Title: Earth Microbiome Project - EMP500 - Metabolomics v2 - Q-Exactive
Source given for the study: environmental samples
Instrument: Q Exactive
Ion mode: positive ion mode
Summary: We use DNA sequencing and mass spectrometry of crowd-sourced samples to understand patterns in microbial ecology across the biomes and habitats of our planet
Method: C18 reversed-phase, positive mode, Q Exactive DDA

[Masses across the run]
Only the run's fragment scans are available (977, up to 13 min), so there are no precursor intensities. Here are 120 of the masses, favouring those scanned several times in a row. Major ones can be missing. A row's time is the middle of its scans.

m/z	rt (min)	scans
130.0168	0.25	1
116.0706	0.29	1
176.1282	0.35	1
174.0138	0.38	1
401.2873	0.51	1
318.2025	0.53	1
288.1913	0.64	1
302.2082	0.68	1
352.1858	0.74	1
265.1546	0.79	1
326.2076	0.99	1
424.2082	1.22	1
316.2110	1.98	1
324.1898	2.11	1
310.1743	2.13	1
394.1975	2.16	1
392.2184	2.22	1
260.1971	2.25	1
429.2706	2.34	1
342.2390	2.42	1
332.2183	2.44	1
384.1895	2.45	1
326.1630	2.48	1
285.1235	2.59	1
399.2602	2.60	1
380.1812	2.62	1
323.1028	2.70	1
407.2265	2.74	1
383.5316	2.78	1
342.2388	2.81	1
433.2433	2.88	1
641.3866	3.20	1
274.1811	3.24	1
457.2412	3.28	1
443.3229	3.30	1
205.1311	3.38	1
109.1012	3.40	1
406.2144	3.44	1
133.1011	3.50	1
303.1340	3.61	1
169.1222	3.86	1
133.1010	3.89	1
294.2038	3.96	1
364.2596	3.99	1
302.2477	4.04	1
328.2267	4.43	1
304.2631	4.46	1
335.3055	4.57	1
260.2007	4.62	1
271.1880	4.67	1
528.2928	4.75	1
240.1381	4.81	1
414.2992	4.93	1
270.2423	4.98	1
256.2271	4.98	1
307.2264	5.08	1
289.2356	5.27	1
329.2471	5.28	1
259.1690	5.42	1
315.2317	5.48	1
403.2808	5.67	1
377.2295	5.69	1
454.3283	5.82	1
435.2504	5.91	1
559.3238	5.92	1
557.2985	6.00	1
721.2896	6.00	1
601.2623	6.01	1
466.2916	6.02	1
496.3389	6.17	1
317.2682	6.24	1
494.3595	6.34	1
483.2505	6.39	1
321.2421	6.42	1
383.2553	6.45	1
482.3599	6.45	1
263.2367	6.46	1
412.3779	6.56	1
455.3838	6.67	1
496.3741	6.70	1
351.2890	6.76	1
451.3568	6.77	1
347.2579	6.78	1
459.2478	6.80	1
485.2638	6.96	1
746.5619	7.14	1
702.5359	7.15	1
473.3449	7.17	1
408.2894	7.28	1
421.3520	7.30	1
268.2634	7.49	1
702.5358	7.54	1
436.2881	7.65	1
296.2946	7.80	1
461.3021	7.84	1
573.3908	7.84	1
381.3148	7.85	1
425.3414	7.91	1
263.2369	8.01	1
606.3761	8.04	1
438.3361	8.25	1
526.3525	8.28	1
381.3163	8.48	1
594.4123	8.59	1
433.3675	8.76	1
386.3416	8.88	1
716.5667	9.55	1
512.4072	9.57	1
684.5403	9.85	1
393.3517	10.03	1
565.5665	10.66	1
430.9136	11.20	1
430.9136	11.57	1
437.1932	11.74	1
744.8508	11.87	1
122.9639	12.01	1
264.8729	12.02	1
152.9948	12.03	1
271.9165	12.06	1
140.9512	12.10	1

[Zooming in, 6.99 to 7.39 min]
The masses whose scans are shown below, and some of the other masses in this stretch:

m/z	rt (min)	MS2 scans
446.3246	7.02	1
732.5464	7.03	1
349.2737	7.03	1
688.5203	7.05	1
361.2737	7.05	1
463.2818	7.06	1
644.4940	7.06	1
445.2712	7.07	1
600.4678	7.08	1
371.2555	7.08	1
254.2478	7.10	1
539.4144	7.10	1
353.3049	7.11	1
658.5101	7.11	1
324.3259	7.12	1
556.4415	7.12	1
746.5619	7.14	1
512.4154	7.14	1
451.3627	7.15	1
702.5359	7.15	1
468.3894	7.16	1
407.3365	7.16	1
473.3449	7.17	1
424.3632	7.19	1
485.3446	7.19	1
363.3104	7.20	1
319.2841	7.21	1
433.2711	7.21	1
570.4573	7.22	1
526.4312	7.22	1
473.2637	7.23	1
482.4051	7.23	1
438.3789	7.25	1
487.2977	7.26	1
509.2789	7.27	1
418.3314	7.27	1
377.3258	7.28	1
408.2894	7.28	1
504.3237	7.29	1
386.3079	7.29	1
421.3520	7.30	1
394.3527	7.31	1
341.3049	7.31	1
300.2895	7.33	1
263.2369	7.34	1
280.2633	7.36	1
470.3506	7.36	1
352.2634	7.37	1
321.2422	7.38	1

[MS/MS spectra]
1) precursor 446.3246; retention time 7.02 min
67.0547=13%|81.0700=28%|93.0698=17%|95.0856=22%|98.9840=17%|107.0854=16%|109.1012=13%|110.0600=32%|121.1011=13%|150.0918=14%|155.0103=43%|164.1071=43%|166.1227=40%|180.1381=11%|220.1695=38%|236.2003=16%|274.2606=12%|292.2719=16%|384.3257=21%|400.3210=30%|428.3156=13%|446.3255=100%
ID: Fragments with one fitting formula: 166.1227 C10H16NO+, 164.1071 C10H14NO+, 150.0918 C9H12NO+, 121.1011 C9H13+, 110.0600 C6H8NO+, 109.1012 C8H13+, 107.0854 C8H11+, 95.0856 C7H11+, 93.0698 C7H9+, 81.0700 C6H9+, 67.0547 C5H7+.

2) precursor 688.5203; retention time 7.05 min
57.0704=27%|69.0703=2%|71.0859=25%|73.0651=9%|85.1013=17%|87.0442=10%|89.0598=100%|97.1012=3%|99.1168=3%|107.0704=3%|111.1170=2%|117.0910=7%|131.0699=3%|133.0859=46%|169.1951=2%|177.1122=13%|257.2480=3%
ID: Tentatively CCCCCCCCCCCCOCCOCCOCCOCCOCCOCCOCCOCCOCCOCCOCCO or a related isomer (C34H70O12, [M+NH4]+). Estimated probability 0.57.
Assigned peaks:
- 57.0704 C4H9+
- 71.0859 C5H11+
- 73.0651 C4H9O+
- 85.1013 C6H13+
- 87.0442 C4H7O2+
- 89.0598 C4H9O2+
- 117.0910 C6H13O2+
- 133.0859 C6H13O3+
- 177.1122 C8H17O4+

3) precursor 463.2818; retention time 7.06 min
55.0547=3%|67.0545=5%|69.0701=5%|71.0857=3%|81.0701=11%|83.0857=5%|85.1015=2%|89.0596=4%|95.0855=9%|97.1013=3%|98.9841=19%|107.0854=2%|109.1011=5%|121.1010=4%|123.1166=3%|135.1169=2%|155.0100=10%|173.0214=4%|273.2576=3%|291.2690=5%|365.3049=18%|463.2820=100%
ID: Ion C23H44O7P+, likely [M+H]+ of C23H43O7P; structure open. Estimated probability 0.88. Class: Glycerophospholipids.
Assigned peaks:
- 55.0547 C4H7+
- 67.0545 C5H7+
- 69.0701 C5H9+
- 71.0857 C5H11+
- 81.0701 C6H9+
- 83.0857 C6H11+
- 85.1015 C6H13+
- 89.0596 C4H9O2+
- 95.0855 C7H11+
- 97.1013 C7H13+
- 98.9841 H4O4P+
- 107.0854 C8H11+
- 109.1011 C8H13+
- 121.1010 C9H13+
- 123.1166 C9H15+
- 135.1169 C10H15+
- 155.0100 C3H8O5P+
- 173.0214 C3H10O6P+
- 273.2576 C20H33+
- 291.2690 C20H35O+
- 365.3049 C23H41O3+ loss of H3PO4
- 463.2820 precursor

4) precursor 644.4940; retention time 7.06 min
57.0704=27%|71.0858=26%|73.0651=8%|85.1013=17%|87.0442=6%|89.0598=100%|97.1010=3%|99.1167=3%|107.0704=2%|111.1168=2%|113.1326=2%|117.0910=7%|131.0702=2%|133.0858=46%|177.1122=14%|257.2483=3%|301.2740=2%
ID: Tentatively CCCCCCCCCCCCOCCOCCOCCOCCOCCOCCOCCOCCOCCOCCO or a related isomer (C32H66O11, [M+NH4]+). Estimated probability 0.54. Class: Organooxygen compounds.
Assigned peaks:
- 57.0704 C4H9+
- 71.0858 C5H11+
- 73.0651 C4H9O+
- 85.1013 C6H13+
- 87.0442 C4H7O2+
- 89.0598 C4H9O2+
- 117.0910 C6H13O2+
- 133.0858 C6H13O3+
- 177.1122 C8H17O4+

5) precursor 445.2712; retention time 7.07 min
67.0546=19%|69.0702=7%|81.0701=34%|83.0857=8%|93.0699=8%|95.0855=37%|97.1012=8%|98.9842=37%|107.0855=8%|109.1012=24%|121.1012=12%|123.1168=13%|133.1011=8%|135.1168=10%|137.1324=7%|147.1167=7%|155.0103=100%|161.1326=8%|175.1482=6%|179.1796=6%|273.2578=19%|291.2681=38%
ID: Elutes with scan 3, and the two masses fit one molecule, C23H43O7P, as [M+H]+ there and [M+H-H2O]+ here. Going by this scan only: Ranked ion formulas (unconfirmed): C23H42O6P+, score 0.81. Top candidate: [M+H]+ of C23H41O6P. Under C23H42O6P+: fragment formulas: 291.2681 C20H35O+, 273.2578 C20H33+, 179.1796 C13H23+, 175.1482 C13H19+, 161.1326 C12H17+, 155.0103 C3H8O5P+, 147.1167 C11H15+, 137.1324 C10H17+, 135.1168 C10H15+, 133.1011 C10H13+, 123.1168 C9H15+, 121.1012 C9H13+, 109.1012 C8H13+, 107.0855 C8H11+, 98.9842 H4O4P+, 97.1012 C7H13+, 95.0855 C7H11+, 93.0699 C7H9+, 83.0857 C6H11+, 81.0701 C6H9+, 69.0702 C5H9+, 67.0546 C5H7+.

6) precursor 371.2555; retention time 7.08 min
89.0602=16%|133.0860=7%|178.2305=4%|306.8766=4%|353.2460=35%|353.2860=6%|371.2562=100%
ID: Mass differences fit H2O to 353.2460. Fragments with one fitting formula: 133.0860 C6H13O3+, 89.0602 C4H9O2+. Often a marker: 133.0860 (polyethylene glycol unit), 89.0602 (polyethylene glycol unit); isomers are possible.

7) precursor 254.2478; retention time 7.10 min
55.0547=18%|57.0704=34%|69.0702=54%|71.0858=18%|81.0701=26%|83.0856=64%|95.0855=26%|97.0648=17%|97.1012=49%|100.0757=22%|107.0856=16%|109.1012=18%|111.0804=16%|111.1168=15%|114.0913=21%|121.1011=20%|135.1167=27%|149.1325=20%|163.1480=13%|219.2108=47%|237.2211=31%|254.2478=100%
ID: Ion C16H32NO+, likely [M+H]+ of C16H31NO; structure open. Estimated probability 0.75. Class: Fatty Acyls.
Assigned peaks:
- 55.0547 C4H7+
- 57.0704 C4H9+
- 69.0702 C5H9+
- 71.0858 C5H11+
- 81.0701 C6H9+
- 83.0856 C6H11+
- 95.0855 C7H11+
- 97.0648 C6H9O+
- 97.1012 C7H13+
- 100.0757 C5H10NO+
- 107.0856 C8H11+
- 109.1012 C8H13+
- 111.0804 C7H11O+
- 111.1168 C8H15+
- 114.0913 C6H12NO+
- 121.1011 C9H13+
- 135.1167 C10H15+
- 219.2108 C16H27+ loss of H2O + NH3
- 237.2211 C16H29O+ loss of NH3
- 254.2478 precursor

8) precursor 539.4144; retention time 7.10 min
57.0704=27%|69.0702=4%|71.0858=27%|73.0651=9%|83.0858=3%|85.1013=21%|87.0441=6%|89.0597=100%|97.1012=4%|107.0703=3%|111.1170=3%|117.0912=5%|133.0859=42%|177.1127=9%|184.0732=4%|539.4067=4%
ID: [M+H]+ of C28H58O9; probably Octaethylene glycol monododecyl ether, CCCCCCCCCCCCOCCOCCOCCOCCOCCOCCOCCOCCO or a near isomer. Estimated probability 0.72. Class: Organooxygen compounds.
Assigned peaks:
- 57.0704 C4H9+
- 71.0858 C5H11+
- 73.0651 C4H9O+
- 85.1013 C6H13+
- 87.0441 C4H7O2+
- 89.0597 C4H9O2+
- 117.0912 C6H13O2+
- 133.0859 C6H13O3+
- 177.1127 C8H17O4+

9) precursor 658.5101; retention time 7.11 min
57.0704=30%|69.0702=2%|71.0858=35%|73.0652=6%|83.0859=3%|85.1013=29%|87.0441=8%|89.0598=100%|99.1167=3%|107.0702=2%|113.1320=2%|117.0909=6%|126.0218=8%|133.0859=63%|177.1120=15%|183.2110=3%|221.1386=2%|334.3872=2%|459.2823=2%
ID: Tentatively C13-Alcohol-10-ethoxylate, CCCCCCCCCCCCCOCCOCCOCCOCCOCCOCCOCCOCCOCCOCCO or a related isomer (C33H68O11, [M+NH4]+). Estimated probability 0.52. Class: Organooxygen compounds.
Assigned peaks:
- 57.0704 C4H9+
- 71.0858 C5H11+
- 73.0652 C4H9O+
- 85.1013 C6H13+
- 87.0441 C4H7O2+
- 89.0598 C4H9O2+
- 117.0909 C6H13O2+
- 133.0859 C6H13O3+
- 177.1120 C8H17O4+
Ranked candidates for C33H68O11 [M+NH4]+:
- C13-Alcohol-10-ethoxylate, CCCCCCCCCCCCCOCCOCCOCCOCCOCCOCCOCCOCCOCCOCCO: 0.38
- CC(C)CCCCCCCCCCOCCOCCOCCOCCOCCOCCOCCOCCOCCOCCO: 0.04
- something else: 0.58

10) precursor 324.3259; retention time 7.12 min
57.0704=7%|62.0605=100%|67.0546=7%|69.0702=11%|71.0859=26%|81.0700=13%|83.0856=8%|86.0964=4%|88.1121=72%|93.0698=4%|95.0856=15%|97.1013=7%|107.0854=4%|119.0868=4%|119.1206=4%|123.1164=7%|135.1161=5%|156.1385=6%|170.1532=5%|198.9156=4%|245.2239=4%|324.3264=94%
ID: Ion formula C21H42NO+; adduct and structure open. Estimated probability 1.00. Class: Fatty Acyls.
Assigned peaks:
- 57.0704 C4H9+
- 62.0605 C2H8NO+
- 67.0546 C5H7+
- 69.0702 C5H9+
- 71.0859 C5H11+
- 81.0700 C6H9+
- 83.0856 C6H11+
- 88.1121 C5H14N+
- 93.0698 C7H9+
- 95.0856 C7H11+
- 97.1013 C7H13+
- 123.1164 C9H15+
- 135.1161 C10H15+
- 156.1385 C9H18NO+
- 170.1532 C10H20NO+
- 324.3264 precursor

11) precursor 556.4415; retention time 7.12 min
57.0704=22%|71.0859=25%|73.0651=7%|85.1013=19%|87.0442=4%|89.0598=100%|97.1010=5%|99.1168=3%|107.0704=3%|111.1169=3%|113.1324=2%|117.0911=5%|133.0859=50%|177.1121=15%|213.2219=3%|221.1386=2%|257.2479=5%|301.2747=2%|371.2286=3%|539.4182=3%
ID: Elutes with scan 8, and the two masses fit one molecule, C28H58O9, as [M+H]+ there and [M+NH4]+ here. [M+NH4]+ of C28H58O9; probably Octaethylene glycol monododecyl ether, CCCCCCCCCCCCOCCOCCOCCOCCOCCOCCOCCOCCO or a near isomer. Estimated probability 0.74. Class: Organooxygen compounds.
Assigned peaks:
- 57.0704 C4H9+
- 71.0859 C5H11+
- 73.0651 C4H9O+
- 85.1013 C6H13+
- 87.0442 C4H7O2+
- 89.0598 C4H9O2+
- 97.1010 C7H13+
- 117.0911 C6H13O2+
- 133.0859 C6H13O3+
- 177.1121 C8H17O4+
- 257.2479 C16H33O2+

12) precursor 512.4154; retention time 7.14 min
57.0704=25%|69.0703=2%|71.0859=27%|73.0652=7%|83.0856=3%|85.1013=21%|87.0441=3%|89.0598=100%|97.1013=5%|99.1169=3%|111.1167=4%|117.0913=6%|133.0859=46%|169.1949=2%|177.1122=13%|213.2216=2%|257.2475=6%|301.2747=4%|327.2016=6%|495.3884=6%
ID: Tentatively Dodecylheptaglycol, CCCCCCCCCCCCOCCOCCOCCOCCOCCOCCOCCO or a related isomer (C26H54O8, [M+NH4]+). Estimated probability 0.54. Class: Organooxygen compounds.
Assigned peaks:
- 57.0704 C4H9+
- 71.0859 C5H11+
- 73.0652 C4H9O+
- 85.1013 C6H13+
- 89.0598 C4H9O2+
- 97.1013 C7H13+
- 117.0913 C6H13O2+
- 133.0859 C6H13O3+
- 177.1122 C8H17O4+
- 257.2475 C16H33O2+
- 327.2016 C14H31O8+
- 495.3884 C26H55O8+ loss of NH3

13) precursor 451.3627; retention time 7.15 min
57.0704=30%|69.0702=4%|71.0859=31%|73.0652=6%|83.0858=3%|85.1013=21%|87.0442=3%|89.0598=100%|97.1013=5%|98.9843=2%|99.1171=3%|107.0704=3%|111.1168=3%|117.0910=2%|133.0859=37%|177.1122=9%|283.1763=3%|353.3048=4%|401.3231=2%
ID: Tentatively Hexaethylene glycol monododecyl ether, CCCCCCCCCCCCOCCOCCOCCOCCOCCOCCO or a related isomer (C24H50O7, [M+H]+). Estimated probability 0.56. Class: Organooxygen compounds.
Assigned peaks:
- 57.0704 C4H9+
- 71.0859 C5H11+
- 73.0652 C4H9O+
- 85.1013 C6H13+
- 97.1013 C7H13+

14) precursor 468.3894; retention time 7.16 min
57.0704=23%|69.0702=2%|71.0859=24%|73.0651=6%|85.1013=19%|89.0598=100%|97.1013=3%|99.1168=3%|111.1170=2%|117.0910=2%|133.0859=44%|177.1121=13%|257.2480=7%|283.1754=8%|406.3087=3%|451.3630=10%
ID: Appears at about the same time as scan 13, and the two masses fit one molecule, C24H50O7, as [M+H]+ there and [M+NH4]+ here. Tentatively Hexaethylene glycol monododecyl ether, CCCCCCCCCCCCOCCOCCOCCOCCOCCOCCO or a related isomer (C24H50O7, [M+NH4]+). Estimated probability 0.57. Class: Organooxygen compounds.
Assigned peaks:
- 57.0704 C4H9+
- 71.0859 C5H11+
- 73.0651 C4H9O+
- 85.1013 C6H13+
- 257.2480 C16H33O2+
- 283.1754 C12H27O7+
- 451.3630 C24H51O7+ loss of NH3

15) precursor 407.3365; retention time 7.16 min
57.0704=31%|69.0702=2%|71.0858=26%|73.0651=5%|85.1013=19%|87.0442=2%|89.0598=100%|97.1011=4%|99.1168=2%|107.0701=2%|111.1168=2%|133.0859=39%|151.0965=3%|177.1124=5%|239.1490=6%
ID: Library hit: Laureth-5; C22H46O6; [M+H]+; CCCCCCCCCCCCOCCOCCOCCOCCOCCO. Chain, branch and double-bond positions are not determined.
Assigned peaks:
- 57.0704 C4H9+
- 69.0702 C5H9+
- 71.0858 C5H11+
- 73.0651 C4H9O+
- 85.1013 C6H13+
- 87.0442 C4H7O2+
- 97.1011 C7H13+
- 99.1168 C7H15+
- 111.1168 C8H15+
- 151.0965 C6H15O4+
- 239.1490 C10H23O6+

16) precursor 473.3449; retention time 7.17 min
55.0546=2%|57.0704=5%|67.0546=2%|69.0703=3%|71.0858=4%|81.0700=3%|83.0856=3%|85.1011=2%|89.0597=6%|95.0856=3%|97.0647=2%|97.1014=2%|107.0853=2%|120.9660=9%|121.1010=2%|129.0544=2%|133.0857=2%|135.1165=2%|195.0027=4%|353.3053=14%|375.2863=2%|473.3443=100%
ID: Appears at about the same time as scan 13, and the two masses fit one molecule, C24H50O7, as [M+H]+ there and [M+Na]+ here. Tentatively Hexaethylene glycol monododecyl ether, CCCCCCCCCCCCOCCOCCOCCOCCOCCOCCO or a related isomer (C24H50O7, [M+Na]+). Estimated probability 0.52. Class: Organooxygen compounds. Another ion of the same compound would help confirm this.
Assigned peaks:
- 55.0546 C4H7+
- 57.0704 C4H9+
- 67.0546 C5H7+
- 69.0703 C5H9+
- 71.0858 C5H11+
- 81.0700 C6H9+
- 83.0856 C6H11+
- 85.1011 C6H13+
- 95.0856 C7H11+
- 97.0647 C6H9O+
- 97.1014 C7H13+
- 107.0853 C8H11+
- 121.1010 C9H13+
- 129.0544 C6H9O3+
- 135.1165 C10H15+
- 353.3053 C22H41O3+
- 473.3443 precursor

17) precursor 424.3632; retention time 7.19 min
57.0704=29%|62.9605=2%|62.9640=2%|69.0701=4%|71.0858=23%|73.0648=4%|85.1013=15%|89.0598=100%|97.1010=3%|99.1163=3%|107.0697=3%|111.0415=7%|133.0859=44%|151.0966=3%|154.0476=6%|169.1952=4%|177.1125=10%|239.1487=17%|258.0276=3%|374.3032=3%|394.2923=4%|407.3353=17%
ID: Comes out with scan 15, and together they fit one molecule, C22H46O6, as [M+H]+ there and [M+NH4]+ here. Tentatively Laureth-5, CCCCCCCCCCCCOCCOCCOCCOCCOCCO or a related isomer (C22H46O6, [M+NH4]+). Estimated probability 0.62.
Assigned peaks:
- 57.0704 C4H9+
- 71.0858 C5H11+
- 73.0648 C4H9O+
- 85.1013 C6H13+
- 239.1487 C10H23O6+
- 407.3353 C22H47O6+ loss of NH3

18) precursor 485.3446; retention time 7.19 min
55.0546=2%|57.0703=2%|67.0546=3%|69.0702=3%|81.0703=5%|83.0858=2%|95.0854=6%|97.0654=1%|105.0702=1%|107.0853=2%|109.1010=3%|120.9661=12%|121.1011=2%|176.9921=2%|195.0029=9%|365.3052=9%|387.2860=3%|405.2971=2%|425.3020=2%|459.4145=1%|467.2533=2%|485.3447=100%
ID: Fragments with one fitting formula: 121.1011 C9H13+, 109.1010 C8H13+, 107.0853 C8H11+, 105.0702 C8H9+, 95.0854 C7H11+, 83.0858 C6H11+, 81.0703 C6H9+, 69.0702 C5H9+, 67.0546 C5H7+, 57.0703 C4H9+, 55.0546 C4H7+.

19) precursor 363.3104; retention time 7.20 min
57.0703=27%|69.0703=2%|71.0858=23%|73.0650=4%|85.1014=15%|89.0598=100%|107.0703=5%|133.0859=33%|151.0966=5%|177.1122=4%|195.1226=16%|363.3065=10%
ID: Level 2: 3,6,9,12-Tetraoxatetracosan-1-ol | C20H42O5 | [M+H]+ | CCCCCCCCCCCCOCCOCCOCCOCCO Chain, branch and double-bond positions are not determined.
Assigned peaks:
- 57.0703 C4H9+
- 69.0703 C5H9+
- 71.0858 C5H11+
- 73.0650 C4H9O+
- 85.1014 C6H13+
- 107.0703 C4H11O3+
- 151.0966 C6H15O4+
- 195.1226 C8H19O5+
- 363.3065 precursor

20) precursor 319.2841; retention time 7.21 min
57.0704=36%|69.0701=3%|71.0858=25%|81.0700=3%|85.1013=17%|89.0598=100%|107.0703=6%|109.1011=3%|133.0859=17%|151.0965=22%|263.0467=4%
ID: Level 2: Triethylene Glycol Monododecyl Ether | C18H38O4 | [M+H]+ | CCCCCCCCCCCCOCCOCCOCCO Chain, branch and double-bond positions are not determined.
Assigned peaks:
- 57.0704 C4H9+
- 71.0858 C5H11+
- 85.1013 C6H13+
- 107.0703 C4H11O3+
- 151.0965 C6H15O4+

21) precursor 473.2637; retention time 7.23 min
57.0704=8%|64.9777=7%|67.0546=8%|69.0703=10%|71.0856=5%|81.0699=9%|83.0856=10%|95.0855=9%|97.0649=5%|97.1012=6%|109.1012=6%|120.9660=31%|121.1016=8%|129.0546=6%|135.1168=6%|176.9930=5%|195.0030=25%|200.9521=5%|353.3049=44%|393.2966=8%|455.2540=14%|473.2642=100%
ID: Ion formula probably C22H43NaO7P+. Estimated probability 0.74. Class: Glycerophospholipids.
Assigned peaks:
- 57.0704 C4H9+
- 67.0546 C5H7+
- 69.0703 C5H9+
- 71.0856 C5H11+
- 81.0699 C6H9+
- 83.0856 C6H11+
- 95.0855 C7H11+
- 97.0649 C6H9O+
- 97.1012 C7H13+
- 109.1012 C8H13+
- 121.1016 C9H13+
- 129.0546 C6H9O3+
- 135.1168 C10H15+
- 176.9930 C3H7NaO5P+
- 195.0030 C3H9NaO6P+
- 393.2966 C22H42NaO4+ loss of HPO3
- 455.2540 C22H41NaO6P+ loss of H2O
- 473.2642 precursor

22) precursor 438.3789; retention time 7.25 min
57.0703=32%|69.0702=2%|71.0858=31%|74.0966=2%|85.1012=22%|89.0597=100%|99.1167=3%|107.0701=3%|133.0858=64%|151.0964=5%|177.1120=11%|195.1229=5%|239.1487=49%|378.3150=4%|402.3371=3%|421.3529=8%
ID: Ion C23H52NO6+, likely [M+NH4]+ of C23H48O6; structure open. Estimated probability 0.99. Class: Organooxygen compounds.
Assigned peaks:
- 57.0703 C4H9+
- 71.0858 C5H11+
- 85.1012 C6H13+
- 151.0964 C6H15O4+
- 195.1229 C8H19O5+
- 239.1487 C10H23O6+
- 421.3529 C23H49O6+ loss of NH3

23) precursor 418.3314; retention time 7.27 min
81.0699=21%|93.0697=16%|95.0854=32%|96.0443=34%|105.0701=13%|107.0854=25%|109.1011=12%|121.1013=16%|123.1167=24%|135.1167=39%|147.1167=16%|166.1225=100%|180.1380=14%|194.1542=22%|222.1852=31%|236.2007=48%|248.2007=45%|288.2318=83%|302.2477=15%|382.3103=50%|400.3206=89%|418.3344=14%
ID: Ion formula C26H44NO3+; adduct and structure open. Estimated probability 1.00.
Assigned peaks:
- 81.0699 C6H9+
- 93.0697 C7H9+
- 95.0854 C7H11+
- 96.0443 C5H6NO+
- 105.0701 C8H9+
- 107.0854 C8H11+
- 109.1011 C8H13+
- 121.1013 C9H13+
- 123.1167 C9H15+
- 135.1167 C10H15+
- 147.1167 C11H15+
- 166.1225 C10H16NO+
- 180.1380 C11H18NO+
- 194.1542 C12H20NO+
- 222.1852 C14H24NO+
- 236.2007 C15H26NO+
- 248.2007 C16H26NO+
- 288.2318 C19H30NO+
- 302.2477 C20H32NO+
- 382.3103 C26H40NO+ loss of 2 H2O
- 400.3206 C26H42NO2+ loss of H2O
- 418.3344 precursor

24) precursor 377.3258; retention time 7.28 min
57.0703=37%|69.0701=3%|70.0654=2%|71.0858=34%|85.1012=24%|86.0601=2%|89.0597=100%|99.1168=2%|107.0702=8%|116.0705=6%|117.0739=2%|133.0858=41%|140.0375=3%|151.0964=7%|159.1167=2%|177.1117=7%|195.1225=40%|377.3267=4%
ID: Tentatively 2-[2-[2-(2-tridecoxyethoxy)ethoxy]ethoxy]ethanol, CCCCCCCCCCCCCOCCOCCOCCOCCO or a related isomer (C21H44O5, [M+H]+). Estimated probability 0.58.
Assigned peaks:
- 57.0703 C4H9+
- 71.0858 C5H11+
- 85.1012 C6H13+
- 107.0702 C4H11O3+
- 151.0964 C6H15O4+
- 195.1225 C8H19O5+
- 377.3267 precursor

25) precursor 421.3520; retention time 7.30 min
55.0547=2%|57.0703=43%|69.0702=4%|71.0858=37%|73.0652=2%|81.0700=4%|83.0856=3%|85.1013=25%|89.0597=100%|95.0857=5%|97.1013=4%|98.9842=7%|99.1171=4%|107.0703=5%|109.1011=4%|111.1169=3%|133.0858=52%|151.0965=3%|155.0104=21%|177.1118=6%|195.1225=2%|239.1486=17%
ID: Elutes with scan 22, and the two masses fit one molecule, C23H48O6, as [M+NH4]+ there and [M+H]+ here. So this ion is probably C23H49O6+.
Assigned peaks:
- 57.0703 C4H9+
- 71.0858 C5H11+
- 85.1013 C6H13+
- 95.0857 C7H11+
- 107.0703 C4H11O3+
- 109.1011 C8H13+
- 239.1486 C10H23O6+
Ranked candidates for C23H48O6 [M+H]+:
- 2-[2-[2-[2-(2-tridecoxyethoxy)ethoxy]ethoxy]ethoxy]ethanol, CCCCCCCCCCCCCOCCOCCOCCOCCOCCO: 0.48
- something else: 0.52

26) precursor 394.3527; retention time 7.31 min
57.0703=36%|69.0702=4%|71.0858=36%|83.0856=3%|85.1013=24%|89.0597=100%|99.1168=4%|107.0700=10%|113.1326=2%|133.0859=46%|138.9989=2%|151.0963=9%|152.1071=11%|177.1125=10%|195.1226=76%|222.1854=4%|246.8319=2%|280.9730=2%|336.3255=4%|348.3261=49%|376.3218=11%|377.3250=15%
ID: Elutes with scan 24, and the two masses fit one molecule, C21H44O5, as [M+H]+ there and [M+NH4]+ here. That would make the ion C21H48NO5+.
Assigned peaks:
- 57.0703 C4H9+
- 69.0702 C5H9+
- 71.0858 C5H11+
- 85.1013 C6H13+
- 107.0700 C4H11O3+
- 151.0963 C6H15O4+
- 152.1071 C9H14NO+
- 195.1226 C8H19O5+
- 377.3250 C21H45O5+ loss of NH3

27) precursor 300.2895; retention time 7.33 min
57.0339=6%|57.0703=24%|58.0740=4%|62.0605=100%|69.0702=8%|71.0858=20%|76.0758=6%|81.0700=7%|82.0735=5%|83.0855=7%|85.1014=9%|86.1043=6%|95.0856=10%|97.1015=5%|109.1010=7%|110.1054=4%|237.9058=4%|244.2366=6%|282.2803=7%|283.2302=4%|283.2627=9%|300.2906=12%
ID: Neutral formula C18H37NO2 ([M+H]+); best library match Palmitoylethanolamide, SMILES CCCCCCCCCCCCCCCC(=O)NCCO. The spectrum does not place double bonds or branches. Compound class: Organic acids and derivatives > Carboximidic acids and derivatives.
Assigned peaks:
- 57.0703 C4H9+
- 62.0605 C2H8NO+
- 69.0702 C5H9+
- 71.0858 C5H11+
- 81.0700 C6H9+
- 83.0855 C6H11+
- 85.1014 C6H13+
- 95.0856 C7H11+
- 97.1015 C7H13+
- 109.1010 C8H13+
- 283.2627 C18H35O2+ loss of NH3
- 300.2906 precursor

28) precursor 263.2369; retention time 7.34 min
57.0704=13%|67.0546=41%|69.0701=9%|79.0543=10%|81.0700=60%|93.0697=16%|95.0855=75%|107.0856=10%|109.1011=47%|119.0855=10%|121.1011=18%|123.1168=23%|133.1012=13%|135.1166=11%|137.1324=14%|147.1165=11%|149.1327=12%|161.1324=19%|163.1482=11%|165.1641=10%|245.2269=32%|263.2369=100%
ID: Ion formula C18H31O+; adduct and structure open. Estimated probability 1.00. Class: Fatty Acyls.
Assigned peaks:
- 57.0704 C4H9+
- 67.0546 C5H7+
- 69.0701 C5H9+
- 79.0543 C6H7+
- 81.0700 C6H9+
- 93.0697 C7H9+
- 95.0855 C7H11+
- 107.0856 C8H11+
- 109.1011 C8H13+
- 119.0855 C9H11+
- 121.1011 C9H13+
- 123.1168 C9H15+
- 133.1012 C10H13+
- 135.1166 C10H15+
- 137.1324 C10H17+
- 147.1165 C11H15+
- 149.1327 C11H17+
- 161.1324 C12H17+
- 163.1482 C12H19+
- 165.1641 C12H21+ loss of C6H10O
- 245.2269 C18H29+ loss of H2O
- 263.2369 precursor

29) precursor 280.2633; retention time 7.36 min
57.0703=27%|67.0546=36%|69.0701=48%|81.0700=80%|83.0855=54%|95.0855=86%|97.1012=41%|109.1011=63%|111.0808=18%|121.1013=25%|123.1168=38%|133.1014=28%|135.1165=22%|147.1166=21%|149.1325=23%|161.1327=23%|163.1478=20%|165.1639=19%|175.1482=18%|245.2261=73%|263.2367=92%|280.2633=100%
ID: Tentatively the lipid FA 18:2 amide (C18H33NO, [M+H]+). Estimated probability 0.66.
Assigned peaks:
- 57.0703 C4H9+
- 67.0546 C5H7+
- 69.0701 C5H9+
- 81.0700 C6H9+
- 83.0855 C6H11+
- 95.0855 C7H11+
- 97.1012 C7H13+
- 109.1011 C8H13+
- 111.0808 C7H11O+
- 121.1013 C9H13+
- 123.1168 C9H15+
- 133.1014 C10H13+
- 135.1165 C10H15+
- 147.1166 C11H15+
- 149.1325 C11H17+
- 163.1478 C12H19+
- 165.1639 C12H21+
- 245.2261 C18H29+ loss of H2O + NH3
- 263.2367 C18H31O+ loss of NH3
- 280.2633 precursor

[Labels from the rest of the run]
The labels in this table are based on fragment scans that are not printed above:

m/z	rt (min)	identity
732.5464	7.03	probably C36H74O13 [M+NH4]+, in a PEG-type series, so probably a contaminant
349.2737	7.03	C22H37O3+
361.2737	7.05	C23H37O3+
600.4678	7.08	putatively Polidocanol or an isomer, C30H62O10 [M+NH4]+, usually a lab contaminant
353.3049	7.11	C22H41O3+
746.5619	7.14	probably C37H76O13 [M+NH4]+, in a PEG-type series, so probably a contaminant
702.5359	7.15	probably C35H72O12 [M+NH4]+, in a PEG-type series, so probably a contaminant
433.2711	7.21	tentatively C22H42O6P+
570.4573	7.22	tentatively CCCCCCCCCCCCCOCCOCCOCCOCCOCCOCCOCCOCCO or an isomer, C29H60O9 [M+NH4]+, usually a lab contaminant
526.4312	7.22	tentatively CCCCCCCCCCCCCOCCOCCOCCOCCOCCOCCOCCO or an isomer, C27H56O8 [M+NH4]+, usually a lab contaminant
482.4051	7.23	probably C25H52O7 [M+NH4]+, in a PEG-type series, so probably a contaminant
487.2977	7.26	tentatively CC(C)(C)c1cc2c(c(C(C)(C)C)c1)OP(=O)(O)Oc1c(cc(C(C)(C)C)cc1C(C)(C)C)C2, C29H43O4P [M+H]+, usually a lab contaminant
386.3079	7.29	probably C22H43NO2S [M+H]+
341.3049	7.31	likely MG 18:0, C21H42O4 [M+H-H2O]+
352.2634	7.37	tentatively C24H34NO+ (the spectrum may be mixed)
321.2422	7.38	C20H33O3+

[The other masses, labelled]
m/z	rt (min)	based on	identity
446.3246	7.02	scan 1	unassigned
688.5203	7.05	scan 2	tentatively CCCCCCCCCCCCOCCOCCOCCOCCOCCOCCOCCOCCOCCOCCOCCO or an isomer, C34H70O12 [M+NH4]+, usually a lab contaminant
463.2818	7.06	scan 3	probably C23H43O7P [M+H]+
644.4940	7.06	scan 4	tentatively CCCCCCCCCCCCOCCOCCOCCOCCOCCOCCOCCOCCOCCOCCO or an isomer, C32H66O11 [M+NH4]+, usually a lab contaminant
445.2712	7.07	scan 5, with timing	probably [M+H-H2O]+ of the molecule that gives 463.2818 (C23H43O7P)
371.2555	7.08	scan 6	unassigned
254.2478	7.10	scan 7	probably C16H31NO [M+H]+
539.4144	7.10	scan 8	likely Octaethylene glycol monododecyl ether or an isomer, C28H58O9 [M+H]+, usually a lab contaminant
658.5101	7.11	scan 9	tentatively C13-Alcohol-10-ethoxylate or an isomer, C33H68O11 [M+NH4]+, usually a lab contaminant
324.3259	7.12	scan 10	C21H42NO+
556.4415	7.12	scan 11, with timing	probably [M+NH4]+ of the molecule that gives 539.4144 (likely Octaethylene glycol monododecyl ether or an isomer), usually a lab contaminant
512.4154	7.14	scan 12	tentatively Dodecylheptaglycol or an isomer, C26H54O8 [M+NH4]+, usually a lab contaminant
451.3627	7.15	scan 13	tentatively Hexaethylene glycol monododecyl ether or an isomer, C24H50O7 [M+H]+, usually a lab contaminant
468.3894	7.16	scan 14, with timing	probably [M+NH4]+ of the molecule that gives 451.3627 (tentatively Hexaethylene glycol monododecyl ether or an isomer), usually a lab contaminant
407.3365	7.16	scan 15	putatively Laureth-5 or an isomer, C22H46O6 [M+H]+, usually a lab contaminant
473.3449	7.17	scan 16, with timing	probably [M+Na]+ of the molecule that gives 451.3627 (tentatively Hexaethylene glycol monododecyl ether or an isomer), usually a lab contaminant
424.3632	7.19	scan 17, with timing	probably [M+NH4]+ of the molecule that gives 407.3365 (putatively Laureth-5 or an isomer), usually a lab contaminant
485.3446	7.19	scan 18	unassigned
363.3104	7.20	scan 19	putatively 3,6,9,12-Tetraoxatetracosan-1-ol or an isomer, C20H42O5 [M+H]+, usually a lab contaminant
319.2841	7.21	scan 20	putatively Triethylene Glycol Monododecyl Ether or an isomer, C18H38O4 [M+H]+, usually a lab contaminant
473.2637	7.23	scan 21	tentatively C22H43NaO7P+
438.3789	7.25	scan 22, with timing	probably [M+NH4]+ of the molecule that gives 421.3520 (C23H48O6)
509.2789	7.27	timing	probably [M+Na]+ of the molecule that gives 487.2977 (C29H43O4P), usually a lab contaminant
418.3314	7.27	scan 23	C26H44NO3+
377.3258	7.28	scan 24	tentatively 2-[2-[2-(2-tridecoxyethoxy)ethoxy]ethoxy]ethanol or an isomer, C21H44O5 [M+H]+, usually a lab contaminant
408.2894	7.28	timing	probably [M+Na]+ of the molecule that gives 386.3079 (C22H43NO2S)
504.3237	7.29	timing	probably [M+NH4]+ of the molecule that gives 487.2977 (C29H43O4P), usually a lab contaminant
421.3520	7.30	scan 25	probably C23H48O6 [M+H]+
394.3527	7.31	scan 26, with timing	probably [M+NH4]+ of the molecule that gives 377.3258 (C21H44O5), usually a lab contaminant
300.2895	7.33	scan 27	putatively Palmitoylethanolamide or an isomer, C18H37NO2 [M+H]+
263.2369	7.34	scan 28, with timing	probably [M+H-NH3]+ of the molecule that gives 280.2633 (tentatively FA 18:2 amide)
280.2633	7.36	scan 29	tentatively FA 18:2 amide, C18H33NO [M+H]+
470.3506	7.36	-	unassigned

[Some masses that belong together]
- At 7.06 min, 2 masses probably come from one molecule, C23H43O7P: 463.2818 [M+H]+ and 445.2712 [M+H-H2O]+.
- At 7.10 min, 2 masses probably come from one molecule, likely Octaethylene glycol monododecyl ether or an isomer (C28H58O9), usually a lab contaminant: 539.4144 [M+H]+ and 556.4415 [M+NH4]+.
- At 7.15 min, 3 masses probably come from one molecule, tentatively Hexaethylene glycol monododecyl ether or an isomer (C24H50O7), usually a lab contaminant: 451.3627 [M+H]+, 473.3449 [M+Na]+ and 468.3894 [M+NH4]+.
- At 7.16 min, 2 masses probably come from one molecule, putatively Laureth-5 or an isomer (C22H46O6), usually a lab contaminant: 407.3365 [M+H]+ and 424.3632 [M+NH4]+.
- At 7.26 min, 3 masses probably come from one molecule, tentatively CC(C)(C)c1cc2c(c(C(C)(C)C)c1)OP(=O)(O)Oc1c(cc(C(C)(C)C)cc1C(C)(C)C)C2 (C29H43O4P), usually a lab contaminant: 487.2977 [M+H]+, 509.2789 [M+Na]+ and 504.3237 [M+NH4]+.
- At 7.28 min, 2 masses probably come from one molecule, tentatively 2-[2-[2-(2-tridecoxyethoxy)ethoxy]ethoxy]ethanol or an isomer (C21H44O5), usually a lab contaminant: 377.3258 [M+H]+ and 394.3527 [M+NH4]+.
- At 7.29 min, 2 masses probably come from one molecule, C22H43NO2S: 386.3079 [M+H]+ and 408.2894 [M+Na]+.
- At 7.30 min, 2 masses probably come from one molecule, C23H48O6: 421.3520 [M+H]+ and 438.3789 [M+NH4]+.
- At 7.36 min, 2 masses probably come from one molecule, tentatively FA 18:2 amide (C18H33NO): 280.2633 [M+H]+ and 263.2369 [M+H-NH3]+.